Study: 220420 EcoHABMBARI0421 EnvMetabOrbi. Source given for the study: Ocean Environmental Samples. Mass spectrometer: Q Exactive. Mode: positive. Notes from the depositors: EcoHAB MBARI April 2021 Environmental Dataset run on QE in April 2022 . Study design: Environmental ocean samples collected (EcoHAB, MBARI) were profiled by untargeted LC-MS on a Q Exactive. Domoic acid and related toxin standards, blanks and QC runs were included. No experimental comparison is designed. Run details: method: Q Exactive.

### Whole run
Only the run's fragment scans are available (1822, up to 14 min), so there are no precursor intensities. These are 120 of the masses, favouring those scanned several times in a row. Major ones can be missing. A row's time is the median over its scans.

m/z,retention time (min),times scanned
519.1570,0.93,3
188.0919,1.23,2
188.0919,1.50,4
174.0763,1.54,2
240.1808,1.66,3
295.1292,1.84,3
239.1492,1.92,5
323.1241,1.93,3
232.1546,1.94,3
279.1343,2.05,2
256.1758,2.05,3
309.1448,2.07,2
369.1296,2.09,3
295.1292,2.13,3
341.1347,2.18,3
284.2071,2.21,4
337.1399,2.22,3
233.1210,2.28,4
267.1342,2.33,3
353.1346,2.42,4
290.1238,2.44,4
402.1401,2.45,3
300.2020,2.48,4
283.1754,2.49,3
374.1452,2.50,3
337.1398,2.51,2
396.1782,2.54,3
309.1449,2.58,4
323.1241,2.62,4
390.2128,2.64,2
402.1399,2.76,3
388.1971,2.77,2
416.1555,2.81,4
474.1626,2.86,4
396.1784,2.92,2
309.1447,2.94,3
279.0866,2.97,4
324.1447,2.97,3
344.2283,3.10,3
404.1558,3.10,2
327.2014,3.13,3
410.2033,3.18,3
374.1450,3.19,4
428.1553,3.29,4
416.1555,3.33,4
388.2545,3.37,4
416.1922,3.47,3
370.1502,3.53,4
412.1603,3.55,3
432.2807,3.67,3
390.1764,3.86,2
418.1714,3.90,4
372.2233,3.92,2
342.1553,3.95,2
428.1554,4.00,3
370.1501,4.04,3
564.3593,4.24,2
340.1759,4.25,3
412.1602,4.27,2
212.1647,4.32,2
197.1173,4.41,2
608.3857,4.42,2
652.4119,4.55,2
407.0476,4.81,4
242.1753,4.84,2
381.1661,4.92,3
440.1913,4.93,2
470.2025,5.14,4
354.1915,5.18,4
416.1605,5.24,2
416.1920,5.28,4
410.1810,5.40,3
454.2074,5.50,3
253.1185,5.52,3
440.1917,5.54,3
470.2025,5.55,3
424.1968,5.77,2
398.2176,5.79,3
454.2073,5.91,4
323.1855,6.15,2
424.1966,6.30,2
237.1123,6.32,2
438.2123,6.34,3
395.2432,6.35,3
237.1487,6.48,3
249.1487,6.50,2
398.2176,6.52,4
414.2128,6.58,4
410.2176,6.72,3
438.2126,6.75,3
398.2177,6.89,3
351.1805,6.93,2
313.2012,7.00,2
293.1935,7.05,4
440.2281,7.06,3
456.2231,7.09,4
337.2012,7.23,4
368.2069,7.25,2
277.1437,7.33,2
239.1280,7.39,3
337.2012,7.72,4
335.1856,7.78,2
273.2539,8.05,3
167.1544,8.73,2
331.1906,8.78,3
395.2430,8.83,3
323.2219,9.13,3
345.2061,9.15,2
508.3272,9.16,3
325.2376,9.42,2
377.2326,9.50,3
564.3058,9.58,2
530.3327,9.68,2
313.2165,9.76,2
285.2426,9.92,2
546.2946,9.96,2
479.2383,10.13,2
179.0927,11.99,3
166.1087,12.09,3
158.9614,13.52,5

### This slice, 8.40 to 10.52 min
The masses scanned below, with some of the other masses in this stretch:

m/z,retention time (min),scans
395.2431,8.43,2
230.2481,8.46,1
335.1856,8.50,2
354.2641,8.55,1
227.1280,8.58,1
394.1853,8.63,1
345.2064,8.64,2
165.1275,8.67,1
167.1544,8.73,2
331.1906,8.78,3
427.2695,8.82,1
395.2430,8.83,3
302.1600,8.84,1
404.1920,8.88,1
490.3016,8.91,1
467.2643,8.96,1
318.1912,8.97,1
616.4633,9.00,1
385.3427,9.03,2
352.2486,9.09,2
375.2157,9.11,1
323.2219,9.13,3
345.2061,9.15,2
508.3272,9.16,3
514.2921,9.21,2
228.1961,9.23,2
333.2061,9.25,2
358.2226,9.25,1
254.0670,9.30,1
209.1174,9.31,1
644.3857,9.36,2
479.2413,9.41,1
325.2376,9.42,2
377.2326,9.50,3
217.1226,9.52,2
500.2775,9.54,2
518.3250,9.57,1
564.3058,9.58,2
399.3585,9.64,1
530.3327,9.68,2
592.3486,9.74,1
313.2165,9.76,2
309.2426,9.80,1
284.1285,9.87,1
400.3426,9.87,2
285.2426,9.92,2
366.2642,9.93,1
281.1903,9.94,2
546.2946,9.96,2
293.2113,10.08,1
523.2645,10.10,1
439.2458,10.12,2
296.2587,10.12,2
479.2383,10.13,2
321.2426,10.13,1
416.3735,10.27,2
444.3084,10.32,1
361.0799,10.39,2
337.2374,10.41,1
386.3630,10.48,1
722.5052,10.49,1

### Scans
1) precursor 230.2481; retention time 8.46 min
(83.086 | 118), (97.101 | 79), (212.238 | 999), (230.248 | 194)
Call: Ion C14H32NO+, likely [M+H]+ of C14H31NO; structure open. Confidence 0.99.
Fragment ions: m/z 230.248 precursor; m/z 212.238 C14H30N+ (H2O lost); m/z 97.101 C7H13+; m/z 83.086 C6H11+

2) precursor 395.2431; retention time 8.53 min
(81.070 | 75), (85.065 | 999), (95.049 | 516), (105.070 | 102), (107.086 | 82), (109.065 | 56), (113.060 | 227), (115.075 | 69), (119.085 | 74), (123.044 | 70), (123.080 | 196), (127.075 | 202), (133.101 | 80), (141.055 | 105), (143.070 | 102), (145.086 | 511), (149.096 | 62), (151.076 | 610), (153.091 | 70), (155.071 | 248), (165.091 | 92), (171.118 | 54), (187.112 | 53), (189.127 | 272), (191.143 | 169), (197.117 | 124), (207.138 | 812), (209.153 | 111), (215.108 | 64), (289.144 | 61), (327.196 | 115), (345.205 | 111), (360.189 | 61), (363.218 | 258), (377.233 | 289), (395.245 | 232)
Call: Ion formula C22H35O6+; adduct and structure open. Confidence 1.00.
Fragment ions: m/z 395.245 precursor; m/z 377.233 C22H33O5+ (H2O lost); m/z 363.218 C21H31O5+ (CH4O lost); m/z 345.205 C21H29O4+; m/z 327.196 C21H27O3+; m/z 215.108 C14H15O2+; m/z 207.138 C13H19O2+ (C9H16O4 lost); m/z 197.117 C11H17O3+ (C11H18O3 lost); m/z 191.143 C13H19O+; m/z 189.127 C13H17O+; m/z 187.112 C13H15O+; m/z 171.118 C13H15+; m/z 165.091 C10H13O2+; m/z 155.071 C8H11O3+; m/z 153.091 C9H13O2+; m/z 151.076 C9H11O2+; m/z 149.096 C10H13O+; m/z 145.086 C7H13O3+; m/z 143.070 C7H11O3+; m/z 141.055 C7H9O3+; m/z 133.101 C10H13+; m/z 127.075 C7H11O2+; m/z 123.080 C8H11O+; m/z 123.044 C7H7O2+; m/z 119.085 C9H11+; m/z 115.075 C6H11O2+; m/z 113.060 C6H9O2+; m/z 109.065 C7H9O+; m/z 107.086 C8H11+; m/z 105.070 C8H9+; m/z 95.049 C6H7O+; m/z 85.065 C5H9O+; m/z 81.070 C6H9+

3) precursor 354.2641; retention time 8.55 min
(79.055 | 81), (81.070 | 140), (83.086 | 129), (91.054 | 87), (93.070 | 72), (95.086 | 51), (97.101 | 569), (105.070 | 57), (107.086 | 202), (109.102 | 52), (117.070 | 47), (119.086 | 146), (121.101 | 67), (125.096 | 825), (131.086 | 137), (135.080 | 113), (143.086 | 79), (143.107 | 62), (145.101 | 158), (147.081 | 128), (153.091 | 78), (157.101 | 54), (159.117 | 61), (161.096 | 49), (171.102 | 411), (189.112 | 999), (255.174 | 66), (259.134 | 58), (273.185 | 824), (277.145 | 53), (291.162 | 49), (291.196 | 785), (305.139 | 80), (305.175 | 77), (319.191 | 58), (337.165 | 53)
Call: Ion formula C20H36NO4+; adduct and structure open. Confidence 0.99.
Fragment ions: m/z 291.196 C18H27O3+; m/z 273.185 C18H25O2+; m/z 255.174 C18H23O+; m/z 189.112 C9H17O4+ (C11H19N lost); m/z 171.102 C9H15O3+ (C11H21NO lost); m/z 161.096 C11H13O+; m/z 159.117 C12H15+; m/z 157.101 C12H13+; m/z 153.091 C9H13O2+; m/z 147.081 C10H11O+; m/z 145.101 C11H13+; m/z 143.107 C8H15O2+; m/z 143.086 C11H11+; m/z 135.080 C9H11O+; m/z 131.086 C10H11+; m/z 125.096 C8H13O+; m/z 121.101 C9H13+; m/z 119.086 C9H11+; m/z 117.070 C9H9+; m/z 109.102 C8H13+; m/z 107.086 C8H11+; m/z 105.070 C8H9+; m/z 97.101 C7H13+; m/z 95.086 C7H11+; m/z 93.070 C7H9+; m/z 91.054 C7H7+; m/z 83.086 C6H11+; m/z 81.070 C6H9+; m/z 79.055 C6H7+

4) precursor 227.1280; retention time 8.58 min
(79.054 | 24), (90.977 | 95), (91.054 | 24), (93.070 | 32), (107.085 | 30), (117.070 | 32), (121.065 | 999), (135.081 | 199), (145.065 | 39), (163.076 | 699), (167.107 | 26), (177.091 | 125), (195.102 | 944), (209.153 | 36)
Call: Ion C12H19O4+, likely [M+H]+ of C12H18O4; structure open. Confidence 0.98.
Fragment ions: m/z 195.102 C11H15O3+ (CH4O lost); m/z 177.091 C11H13O2+; m/z 163.076 C10H11O2+; m/z 135.081 C9H11O+ (C3H8O3 lost); m/z 121.065 C8H9O+ (C4H10O3 lost)

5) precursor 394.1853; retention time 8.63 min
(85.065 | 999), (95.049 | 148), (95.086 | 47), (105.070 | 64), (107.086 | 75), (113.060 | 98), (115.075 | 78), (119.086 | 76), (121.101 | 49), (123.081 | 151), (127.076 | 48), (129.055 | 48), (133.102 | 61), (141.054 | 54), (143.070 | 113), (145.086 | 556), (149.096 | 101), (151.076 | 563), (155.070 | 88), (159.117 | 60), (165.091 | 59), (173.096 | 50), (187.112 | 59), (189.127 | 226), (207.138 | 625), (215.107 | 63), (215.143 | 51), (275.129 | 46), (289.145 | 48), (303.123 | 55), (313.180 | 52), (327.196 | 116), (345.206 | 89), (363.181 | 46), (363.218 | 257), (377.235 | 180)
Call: Low-mass fragments fit 165.091 C10H13O2+, 159.117 C12H15+, 155.070 C8H11O3+, 149.096 C10H13O+, 145.086 C7H13O3+, 143.070 C7H11O3+, 141.054 C7H9O3+, 133.102 C10H13+, 123.081 C8H11O+, 119.086 C9H11+, 115.075 C6H11O2+, 113.060 C6H9O2+, 107.086 C8H11+, 105.070 C8H9+, 95.049 C6H7O+, 85.065 C5H9O+. Tentative formulas, best first: C20H28NO7+ 0.19. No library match.

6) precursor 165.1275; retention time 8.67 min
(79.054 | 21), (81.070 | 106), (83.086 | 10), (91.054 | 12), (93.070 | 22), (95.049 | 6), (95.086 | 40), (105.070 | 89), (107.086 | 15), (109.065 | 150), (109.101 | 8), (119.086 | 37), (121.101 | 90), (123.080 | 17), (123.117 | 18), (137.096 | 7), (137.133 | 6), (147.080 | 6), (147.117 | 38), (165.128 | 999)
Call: Ion formula C11H17O+; adduct and structure open. Confidence 1.00.
Fragment ions: m/z 165.128 precursor; m/z 147.117 C11H15+ (H2O lost); m/z 137.096 C9H13O+ (C2H4 lost); m/z 123.117 C9H15+ (C2H2O lost); m/z 123.080 C8H11O+ (C3H6 lost); m/z 121.101 C9H13+ (C2H4O lost); m/z 119.086 C9H11+ (C2H6O lost); m/z 109.101 C8H13+ (C3H4O lost); m/z 109.065 C7H9O+ (C4H8 lost); m/z 107.086 C8H11+ (C3H6O lost); m/z 105.070 C8H9+ (C3H8O lost); m/z 95.086 C7H11+ (C4H6O lost); m/z 95.049 C6H7O+ (C5H10 lost); m/z 93.070 C7H9+ (C4H8O lost); m/z 91.054 C7H7+ (C4H10O lost); m/z 83.086 C6H11+ (C5H6O lost); m/z 81.070 C6H9+ (C5H8O lost); m/z 79.054 C6H7+ (C5H10O lost)

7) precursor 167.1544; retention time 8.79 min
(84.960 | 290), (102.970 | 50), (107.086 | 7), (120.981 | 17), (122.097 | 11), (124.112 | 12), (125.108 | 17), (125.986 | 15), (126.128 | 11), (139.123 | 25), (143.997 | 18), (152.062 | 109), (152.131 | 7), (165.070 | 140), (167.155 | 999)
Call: Ion formula probably C10H19N2+. The call may need more than this one scan.

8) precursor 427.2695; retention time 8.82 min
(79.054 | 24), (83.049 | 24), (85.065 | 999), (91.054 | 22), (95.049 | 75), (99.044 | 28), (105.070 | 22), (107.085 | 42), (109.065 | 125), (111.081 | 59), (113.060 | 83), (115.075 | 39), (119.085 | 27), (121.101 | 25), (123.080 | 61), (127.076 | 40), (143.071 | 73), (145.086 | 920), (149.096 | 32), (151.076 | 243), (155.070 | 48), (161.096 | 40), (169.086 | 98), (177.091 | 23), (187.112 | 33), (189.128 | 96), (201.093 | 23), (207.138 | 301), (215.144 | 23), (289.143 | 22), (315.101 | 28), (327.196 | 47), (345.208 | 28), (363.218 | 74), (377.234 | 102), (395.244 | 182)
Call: Ion C23H39O7+, likely [M+H]+ of C23H38O7; structure open. Confidence 0.77.
Fragment ions: m/z 395.244 C22H35O6+ (CH4O lost); m/z 377.234 C22H33O5+; m/z 363.218 C21H31O5+; m/z 327.196 C21H27O3+; m/z 207.138 C13H19O2+; m/z 189.128 C13H17O+; m/z 169.086 C9H13O3+; m/z 155.070 C8H11O3+; m/z 151.076 C9H11O2+; m/z 145.086 C7H13O3+; m/z 143.071 C7H11O3+; m/z 127.076 C7H11O2+; m/z 123.080 C8H11O+; m/z 113.060 C6H9O2+; m/z 111.081 C7H11O+; m/z 109.065 C7H9O+; m/z 107.085 C8H11+; m/z 95.049 C6H7O+; m/z 85.065 C5H9O+

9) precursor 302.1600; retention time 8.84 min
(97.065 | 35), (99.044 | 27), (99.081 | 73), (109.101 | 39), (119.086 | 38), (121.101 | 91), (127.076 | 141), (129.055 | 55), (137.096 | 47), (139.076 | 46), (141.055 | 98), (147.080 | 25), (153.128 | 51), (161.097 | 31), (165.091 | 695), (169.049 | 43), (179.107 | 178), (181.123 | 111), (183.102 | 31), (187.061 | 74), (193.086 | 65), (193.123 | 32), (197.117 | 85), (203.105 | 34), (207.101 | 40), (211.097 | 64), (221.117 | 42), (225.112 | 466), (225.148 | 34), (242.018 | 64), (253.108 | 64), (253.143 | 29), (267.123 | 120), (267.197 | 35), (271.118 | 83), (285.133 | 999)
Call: Ion C14H24NO6+, likely [M+NH4]+ of C14H20O6; structure open. Confidence 0.96.
Fragment ions: m/z 285.133 C14H21O6+ (NH3 lost); m/z 271.118 C13H19O6+ (CH5N lost); m/z 267.123 C14H19O5+ (H2O + NH3 lost); m/z 253.108 C13H17O5+; m/z 225.112 C12H17O4+ (C2H7NO2 lost); m/z 221.117 C13H17O3+; m/z 211.097 C11H15O4+ (C3H9NO2 lost); m/z 207.101 C12H15O3+; m/z 197.117 C11H17O3+ (C3H7NO3 lost); m/z 193.086 C11H13O3+; m/z 187.061 C8H11O5+ (C6H13NO lost); m/z 181.123 C11H17O2+ (C3H7NO4 lost); m/z 179.107 C11H15O2+ (C3H9NO4 lost); m/z 169.049 C8H9O4+ (C6H15NO2 lost); m/z 165.091 C10H13O2+ (C4H11NO4 lost); m/z 153.128 C10H17O+ (C4H7NO5 lost); m/z 141.055 C7H9O3+ (C7H15NO3 lost); m/z 139.076 C8H11O2+ (C6H13NO4 lost); m/z 137.096 C9H13O+ (C5H11NO5 lost); m/z 129.055 C6H9O3+ (C8H15NO3 lost); m/z 127.076 C7H11O2+ (C7H13NO4 lost); m/z 121.101 C9H13+ (C5H11NO6 lost); m/z 99.081 C6H11O+

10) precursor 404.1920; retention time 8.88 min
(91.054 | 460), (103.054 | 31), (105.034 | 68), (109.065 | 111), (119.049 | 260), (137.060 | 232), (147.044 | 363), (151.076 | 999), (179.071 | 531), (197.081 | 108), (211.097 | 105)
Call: Ion C18H30NO9+, likely [M+NH4]+ of C18H26O9; structure open. Confidence 0.88.
Fragment ions: m/z 211.097 C11H15O4+ (C7H15NO5 lost); m/z 197.081 C10H13O4+; m/z 179.071 C10H11O3+; m/z 151.076 C9H11O2+; m/z 147.044 C9H7O2+; m/z 137.060 C8H9O2+; m/z 119.049 C8H7O+; m/z 109.065 C7H9O+; m/z 105.034 C7H5O+; m/z 91.054 C7H7+

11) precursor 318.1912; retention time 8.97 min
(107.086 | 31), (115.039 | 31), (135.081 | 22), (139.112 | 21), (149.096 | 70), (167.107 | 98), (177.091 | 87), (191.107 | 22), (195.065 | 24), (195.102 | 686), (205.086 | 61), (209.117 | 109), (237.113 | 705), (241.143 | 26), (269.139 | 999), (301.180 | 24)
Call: Ion C15H28NO6+, likely [M+NH4]+ of C15H24O6; structure open. Confidence 0.99.
Fragment ions: m/z 269.139 C14H21O5+; m/z 237.113 C13H17O4+; m/z 209.117 C12H17O3+; m/z 205.086 C12H13O3+; m/z 167.107 C10H15O2+ (C5H13NO4 lost); m/z 149.096 C10H13O+

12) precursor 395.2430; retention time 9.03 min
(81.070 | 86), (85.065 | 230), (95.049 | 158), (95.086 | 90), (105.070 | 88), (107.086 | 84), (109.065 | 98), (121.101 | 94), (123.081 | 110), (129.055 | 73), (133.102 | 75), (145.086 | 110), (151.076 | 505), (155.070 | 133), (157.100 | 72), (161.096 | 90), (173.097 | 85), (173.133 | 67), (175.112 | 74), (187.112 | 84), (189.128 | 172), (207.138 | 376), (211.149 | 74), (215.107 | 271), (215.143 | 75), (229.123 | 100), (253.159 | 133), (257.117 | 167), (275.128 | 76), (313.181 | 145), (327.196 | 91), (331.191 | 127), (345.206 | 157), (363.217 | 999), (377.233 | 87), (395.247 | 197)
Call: Ion formula C22H35O6+; adduct and structure open. Confidence 1.00.
Fragment ions: m/z 395.247 precursor; m/z 377.233 C22H33O5+ (H2O lost); m/z 363.217 C21H31O5+ (CH4O lost); m/z 345.206 C21H29O4+; m/z 331.191 C20H27O4+; m/z 327.196 C21H27O3+; m/z 313.181 C20H25O3+; m/z 215.143 C15H19O+ (C7H16O5 lost); m/z 215.107 C14H15O2+; m/z 211.149 C16H19+; m/z 207.138 C13H19O2+ (C9H16O4 lost); m/z 189.128 C13H17O+; m/z 187.112 C13H15O+; m/z 175.112 C12H15O+; m/z 173.133 C13H17+; m/z 173.097 C12H13O+; m/z 161.096 C11H13O+; m/z 157.100 C12H13+; m/z 155.070 C8H11O3+; m/z 151.076 C9H11O2+; m/z 145.086 C7H13O3+; m/z 133.102 C10H13+; m/z 129.055 C6H9O3+; m/z 123.081 C8H11O+; m/z 121.101 C9H13+; m/z 109.065 C7H9O+; m/z 107.086 C8H11+; m/z 105.070 C8H9+; m/z 95.086 C7H11+; m/z 95.049 C6H7O+; m/z 85.065 C5H9O+; m/z 81.070 C6H9+

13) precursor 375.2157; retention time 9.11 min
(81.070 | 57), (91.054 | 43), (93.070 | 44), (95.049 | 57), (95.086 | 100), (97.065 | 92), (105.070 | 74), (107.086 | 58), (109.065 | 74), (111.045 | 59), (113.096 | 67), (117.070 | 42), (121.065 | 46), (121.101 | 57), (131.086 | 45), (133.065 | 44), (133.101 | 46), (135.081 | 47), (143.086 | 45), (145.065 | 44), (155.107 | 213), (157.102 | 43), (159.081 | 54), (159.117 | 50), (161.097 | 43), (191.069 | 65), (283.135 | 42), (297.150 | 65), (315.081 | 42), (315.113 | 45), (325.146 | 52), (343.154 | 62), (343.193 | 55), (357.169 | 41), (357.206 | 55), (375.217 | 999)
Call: Precursor loses H2O to 357.206. Tentative formulas, best first: C22H31O5+ 0.62. If C22H31O5+: peaks explained: 357.206 C22H29O4+, 297.150 C19H21O3+, 161.097 C11H13O+, 159.117 C12H15+, 159.081 C11H11O+, 157.102 C12H13+, 155.107 C9H15O2+, 145.065 C10H9O+, 143.086 C11H11+, 135.081 C9H11O+, 133.101 C10H13+, 133.065 C9H9O+, 131.086 C10H11+, 121.101 C9H13+, 121.065 C8H9O+, 117.070 C9H9+, 113.096 C7H13O+, 111.045 C6H7O2+, 109.065 C7H9O+, 107.086 C8H11+, 105.070 C8H9+, 97.065 C6H9O+, 95.086 C7H11+, 95.049 C6H7O+, 93.070 C7H9+, 91.054 C7H7+, 81.070 C6H9+. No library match.

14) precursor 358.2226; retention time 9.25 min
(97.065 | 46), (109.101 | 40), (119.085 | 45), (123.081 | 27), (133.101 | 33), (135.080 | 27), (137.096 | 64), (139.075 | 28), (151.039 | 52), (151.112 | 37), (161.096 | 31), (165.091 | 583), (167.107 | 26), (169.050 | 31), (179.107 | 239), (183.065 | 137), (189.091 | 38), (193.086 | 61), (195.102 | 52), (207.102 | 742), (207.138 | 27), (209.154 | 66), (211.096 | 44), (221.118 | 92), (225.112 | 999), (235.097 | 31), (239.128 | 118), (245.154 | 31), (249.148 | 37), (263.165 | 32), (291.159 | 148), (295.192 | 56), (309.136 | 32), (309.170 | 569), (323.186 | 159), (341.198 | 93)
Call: Ion C18H32NO6+, likely [M+NH4]+ of C18H28O6; structure open. Confidence 0.99.
Fragment ions: m/z 323.186 C18H27O5+ (H2O + NH3 lost); m/z 309.170 C17H25O5+; m/z 295.192 C17H27O4+ (CH5NO2 lost); m/z 291.159 C17H23O4+; m/z 239.128 C13H19O4+ (C5H13NO2 lost); m/z 225.112 C12H17O4+ (C6H15NO2 lost); m/z 211.096 C11H15O4+ (C7H17NO2 lost); m/z 209.154 C13H21O2+ (C5H11NO4 lost); m/z 195.102 C11H15O3+ (C7H17NO3 lost); m/z 193.086 C11H13O3+; m/z 183.065 C9H11O4+ (C9H21NO2 lost); m/z 179.107 C11H15O2+ (C7H17NO4 lost); m/z 165.091 C10H13O2+ (C8H19NO4 lost); m/z 151.039 C8H7O3+; m/z 137.096 C9H13O+; m/z 119.085 C9H11+; m/z 97.065 C6H9O+

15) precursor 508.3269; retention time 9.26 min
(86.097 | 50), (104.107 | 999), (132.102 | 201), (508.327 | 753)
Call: Ion formula C28H46NO7+; adduct and structure open. Confidence 0.93.
Fragment ions: m/z 508.327 precursor; m/z 132.102 C6H14NO2+; m/z 104.107 C5H14NO+; m/z 86.097 C5H12N+

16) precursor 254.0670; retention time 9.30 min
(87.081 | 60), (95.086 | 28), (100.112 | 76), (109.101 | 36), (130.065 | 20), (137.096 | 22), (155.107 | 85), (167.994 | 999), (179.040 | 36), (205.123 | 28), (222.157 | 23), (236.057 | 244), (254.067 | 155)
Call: Ion C12H16NOS2+, likely [M+H]+ of C12H15NOS2; structure open. Confidence 0.96. Likely class: Benzothiazoles.
Fragment ions: m/z 254.067 precursor; m/z 236.057 C12H14NS2+ (H2O lost); m/z 167.994 C7H6NS2+ (C5H10O lost); m/z 87.081 C5H11O+ (C7H5NS2 lost)

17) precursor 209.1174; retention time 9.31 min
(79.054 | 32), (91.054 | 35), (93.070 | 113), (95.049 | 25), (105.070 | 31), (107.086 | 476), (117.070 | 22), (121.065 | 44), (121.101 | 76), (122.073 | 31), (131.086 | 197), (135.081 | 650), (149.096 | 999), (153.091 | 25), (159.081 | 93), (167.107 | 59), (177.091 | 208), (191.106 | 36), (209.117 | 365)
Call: Ion formula C12H17O3+; adduct and structure open. Confidence 1.00.
Fragment ions: m/z 209.117 precursor; m/z 177.091 C11H13O2+ (CH4O lost); m/z 167.107 C10H15O2+ (C2H2O lost); m/z 159.081 C11H11O+; m/z 149.096 C10H13O+ (C2H4O2 lost); m/z 135.081 C9H11O+ (C3H6O2 lost); m/z 131.086 C10H11+ (C2H6O3 lost); m/z 121.101 C9H13+ (C3H4O3 lost); m/z 121.065 C8H9O+ (C4H8O2 lost); m/z 107.086 C8H11+ (C4H6O3 lost); m/z 93.070 C7H9+ (C5H8O3 lost)

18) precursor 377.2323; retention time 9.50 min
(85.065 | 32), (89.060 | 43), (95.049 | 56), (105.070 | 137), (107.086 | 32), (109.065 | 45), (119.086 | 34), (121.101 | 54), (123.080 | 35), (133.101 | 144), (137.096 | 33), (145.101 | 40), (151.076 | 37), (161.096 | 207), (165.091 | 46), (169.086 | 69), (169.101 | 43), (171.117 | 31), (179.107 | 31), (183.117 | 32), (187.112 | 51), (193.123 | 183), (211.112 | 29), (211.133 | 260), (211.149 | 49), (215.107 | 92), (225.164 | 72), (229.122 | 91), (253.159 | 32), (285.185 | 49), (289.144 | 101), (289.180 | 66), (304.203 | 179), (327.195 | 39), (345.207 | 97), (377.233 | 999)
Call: Ion formula C22H33O5+; adduct and structure open. Confidence 1.00.
Fragment ions: m/z 377.233 precursor; m/z 345.207 C21H29O4+ (CH4O lost); m/z 327.195 C21H27O3+; m/z 304.203 C19H28O3+•; m/z 289.180 C18H25O3+ (C4H8O2 lost); m/z 289.144 C17H21O4+ (C5H12O lost); m/z 285.185 C19H25O2+ (C3H8O3 lost); m/z 229.122 C15H17O2+ (C7H16O3 lost); m/z 225.164 C17H21+ (C5H12O5 lost); m/z 215.107 C14H15O2+ (C8H18O3 lost); m/z 211.149 C16H19+ (C6H14O5 lost); m/z 211.133 C12H19O3+ (C10H14O2 lost); m/z 193.123 C12H17O2+ (C10H16O3 lost); m/z 187.112 C13H15O+ (C9H18O4 lost); m/z 183.117 C14H15+ (C8H18O5 lost); m/z 179.107 C11H15O2+ (C11H18O3 lost); m/z 171.117 C13H15+; m/z 169.101 C13H13+; m/z 169.086 C9H13O3+; m/z 165.091 C10H13O2+; m/z 161.096 C11H13O+; m/z 151.076 C9H11O2+; m/z 145.101 C11H13+; m/z 137.096 C9H13O+; m/z 133.101 C10H13+; m/z 123.080 C8H11O+; m/z 121.101 C9H13+; m/z 119.086 C9H11+; m/z 109.065 C7H9O+; m/z 107.086 C8H11+; m/z 105.070 C8H9+; m/z 95.049 C6H7O+; m/z 85.065 C5H9O+

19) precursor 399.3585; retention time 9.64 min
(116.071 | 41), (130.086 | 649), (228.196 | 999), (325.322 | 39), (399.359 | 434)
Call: Ion C23H47N2O3+, likely [M+H]+ of C23H46N2O3; structure open. Confidence 0.96. Likely class: Carboxylic acids and derivatives.
Fragment ions: m/z 399.359 precursor; m/z 228.196 C13H26NO2+ (C10H21NO lost); m/z 130.086 C6H12NO2+; m/z 116.071 C5H10NO2+

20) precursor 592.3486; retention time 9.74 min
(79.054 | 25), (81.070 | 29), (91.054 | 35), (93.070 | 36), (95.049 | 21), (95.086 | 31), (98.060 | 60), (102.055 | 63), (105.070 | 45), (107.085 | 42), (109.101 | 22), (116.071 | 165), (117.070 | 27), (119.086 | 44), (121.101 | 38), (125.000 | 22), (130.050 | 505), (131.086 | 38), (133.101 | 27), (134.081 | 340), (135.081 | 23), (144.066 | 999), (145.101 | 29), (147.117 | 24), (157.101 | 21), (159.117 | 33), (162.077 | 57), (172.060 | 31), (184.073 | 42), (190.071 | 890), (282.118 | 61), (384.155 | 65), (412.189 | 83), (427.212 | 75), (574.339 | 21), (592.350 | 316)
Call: Precursor ion composition C32H50NO9+; no structure assigned.
Fragment ions: m/z 592.350 precursor; m/z 282.118 C10H20NO8+; m/z 190.071 C7H12NO5+; m/z 162.077 C6H12NO4+; m/z 144.066 C6H10NO3+; m/z 134.081 C5H12NO3+; m/z 130.050 C5H8NO3+; m/z 119.086 C9H11+; m/z 116.071 C5H10NO2+; m/z 107.085 C8H11+; m/z 105.070 C8H9+; m/z 102.055 C4H8NO2+; m/z 98.060 C5H8NO+

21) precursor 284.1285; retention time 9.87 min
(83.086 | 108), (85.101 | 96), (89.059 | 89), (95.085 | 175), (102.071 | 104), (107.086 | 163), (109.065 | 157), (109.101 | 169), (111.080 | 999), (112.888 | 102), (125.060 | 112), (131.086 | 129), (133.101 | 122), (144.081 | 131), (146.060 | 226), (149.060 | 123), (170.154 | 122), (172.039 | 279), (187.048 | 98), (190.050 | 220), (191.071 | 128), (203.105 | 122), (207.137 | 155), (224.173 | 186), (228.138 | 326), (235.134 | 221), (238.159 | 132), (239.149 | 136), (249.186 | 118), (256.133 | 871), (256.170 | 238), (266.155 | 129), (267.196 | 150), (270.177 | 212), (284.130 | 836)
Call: Ion formula probably C17H18NO3+. Confidence 0.81.
Fragment ions: m/z 284.130 precursor; m/z 256.133 C16H18NO2+ (CO lost); m/z 228.138 C15H18NO+ (C2O2 lost); m/z 191.071 C11H11O3+ (C6H7N lost); m/z 190.050 C10H8NO3+ (C7H10 lost); m/z 172.039 C10H6NO2+ (C7H12O lost); m/z 149.060 C9H9O2+ (C8H9NO lost); m/z 146.060 C9H8NO+ (C8H10O2 lost); m/z 144.081 C10H10N+ (C7H8O3 lost); m/z 133.101 C10H13+ (C7H5NO3 lost); m/z 131.086 C10H11+ (C7H7NO3 lost); m/z 125.060 C7H9O2+ (C10H9NO lost); m/z 111.080 C7H11O+ (C10H7NO2 lost); m/z 109.101 C8H13+ (C9H5NO3 lost); m/z 109.065 C7H9O+ (C10H9NO2 lost); m/z 107.086 C8H11+ (C9H7NO3 lost); m/z 95.085 C7H11+ (C10H7NO3 lost); m/z 83.086 C6H11+

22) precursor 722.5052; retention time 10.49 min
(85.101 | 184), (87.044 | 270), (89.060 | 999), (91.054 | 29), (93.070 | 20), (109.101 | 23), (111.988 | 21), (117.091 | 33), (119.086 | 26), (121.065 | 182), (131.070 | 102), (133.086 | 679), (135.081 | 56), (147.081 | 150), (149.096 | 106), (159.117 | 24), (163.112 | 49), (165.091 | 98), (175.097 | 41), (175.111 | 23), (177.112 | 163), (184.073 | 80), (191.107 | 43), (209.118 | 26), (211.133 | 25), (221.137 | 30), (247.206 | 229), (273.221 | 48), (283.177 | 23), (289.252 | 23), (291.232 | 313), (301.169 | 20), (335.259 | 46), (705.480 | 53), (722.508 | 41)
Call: Tentatively CCCCCCCCCc1ccc(OCCOCCOCCOCCOCCOCCOCCOCCOCCOCCOCCO)cc1 or a related isomer (C37H68O12, [M+NH4]+). Confidence 0.52. Likely class: Phenol ethers.
Fragment ions: m/z 722.508 precursor; m/z 705.480 C37H69O12+ (NH3 lost); m/z 335.259 C21H35O3+; m/z 291.232 C19H31O2+; m/z 273.221 C19H29O+; m/z 247.206 C17H27O+; m/z 191.107 C12H15O2+; m/z 177.112 C8H17O4+; m/z 175.097 C8H15O4+; m/z 165.091 C10H13O2+; m/z 163.112 C11H15O+; m/z 149.096 C10H13O+; m/z 147.081 C10H11O+; m/z 135.081 C9H11O+; m/z 133.086 C6H13O3+; m/z 131.070 C6H11O3+; m/z 121.065 C8H9O+; m/z 89.060 C4H9O2+; m/z 87.044 C4H7O2+; m/z 85.101 C6H13+
Possible structures for C37H68O12 [M+NH4]+ (probability): CCCCCCCCCc1ccc(OCCOCCOCCOCCOCCOCCOCCOCCOCCOCCOCCO)cc1, p=34%; CCCCCCC(C)(C)c1ccc(OCCOCCOCCOCCOCCOCCOCCOCCOCCOCCOCCO)cc1, p=9%; CCC(C)CCC(CC)c1ccc(OCCOCCOCCOCCOCCOCCOCCOCCOCCOCCOCCO)cc1, p=4%; none of these, p=53%

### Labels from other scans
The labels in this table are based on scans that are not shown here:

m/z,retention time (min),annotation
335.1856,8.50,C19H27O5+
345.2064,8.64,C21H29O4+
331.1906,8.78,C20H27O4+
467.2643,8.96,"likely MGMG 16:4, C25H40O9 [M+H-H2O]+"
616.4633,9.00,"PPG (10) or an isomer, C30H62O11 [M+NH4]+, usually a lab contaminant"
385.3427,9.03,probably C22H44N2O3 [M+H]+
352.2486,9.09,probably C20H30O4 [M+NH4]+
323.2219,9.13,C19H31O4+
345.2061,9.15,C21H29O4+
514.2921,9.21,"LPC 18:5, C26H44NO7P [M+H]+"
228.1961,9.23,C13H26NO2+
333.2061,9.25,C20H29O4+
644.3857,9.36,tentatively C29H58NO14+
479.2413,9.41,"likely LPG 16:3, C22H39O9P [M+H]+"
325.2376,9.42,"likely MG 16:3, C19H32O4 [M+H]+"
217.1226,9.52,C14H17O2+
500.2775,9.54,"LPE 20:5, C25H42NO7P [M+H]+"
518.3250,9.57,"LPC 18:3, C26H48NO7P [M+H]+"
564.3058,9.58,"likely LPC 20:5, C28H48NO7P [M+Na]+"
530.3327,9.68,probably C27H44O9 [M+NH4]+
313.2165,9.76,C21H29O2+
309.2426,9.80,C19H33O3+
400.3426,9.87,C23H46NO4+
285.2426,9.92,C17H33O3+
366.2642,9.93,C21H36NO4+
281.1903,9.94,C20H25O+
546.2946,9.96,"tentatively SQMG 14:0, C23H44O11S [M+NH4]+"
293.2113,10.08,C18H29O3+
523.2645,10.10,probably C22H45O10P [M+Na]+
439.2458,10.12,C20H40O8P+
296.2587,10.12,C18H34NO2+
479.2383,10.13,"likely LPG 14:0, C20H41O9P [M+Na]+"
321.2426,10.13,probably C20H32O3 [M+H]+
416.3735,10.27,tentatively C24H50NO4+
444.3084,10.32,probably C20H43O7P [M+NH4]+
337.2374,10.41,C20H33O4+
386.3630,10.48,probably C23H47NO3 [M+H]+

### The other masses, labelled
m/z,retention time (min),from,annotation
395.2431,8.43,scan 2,C22H35O6+
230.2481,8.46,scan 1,probably C14H31NO [M+H]+
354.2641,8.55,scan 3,C20H36NO4+
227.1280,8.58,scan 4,probably C12H18O4 [M+H]+
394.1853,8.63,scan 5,no label
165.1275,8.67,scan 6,C11H17O+
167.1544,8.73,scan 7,tentatively C10H19N2+
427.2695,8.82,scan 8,probably C23H38O7 [M+H]+
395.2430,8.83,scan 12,C22H35O6+
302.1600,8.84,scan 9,probably C14H20O6 [M+NH4]+
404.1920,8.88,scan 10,probably C18H26O9 [M+NH4]+
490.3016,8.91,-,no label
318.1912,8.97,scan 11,probably C15H24O6 [M+NH4]+
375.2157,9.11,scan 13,no label
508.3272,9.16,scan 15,C28H46NO7+
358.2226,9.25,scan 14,probably C18H28O6 [M+NH4]+
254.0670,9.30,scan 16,probably C12H15NOS2 [M+H]+
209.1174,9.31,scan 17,C12H17O3+
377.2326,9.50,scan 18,C22H33O5+
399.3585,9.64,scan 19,probably C23H46N2O3 [M+H]+
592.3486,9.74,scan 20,C32H50NO9+
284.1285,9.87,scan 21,tentatively C17H18NO3+
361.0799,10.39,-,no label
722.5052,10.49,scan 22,"tentatively CCCCCCCCCc1ccc(OCCOCCOCCOCCOCCOCCOCCOCCOCCOCCOCCO)cc1 or an isomer, C37H68O12 [M+NH4]+, usually a lab contaminant"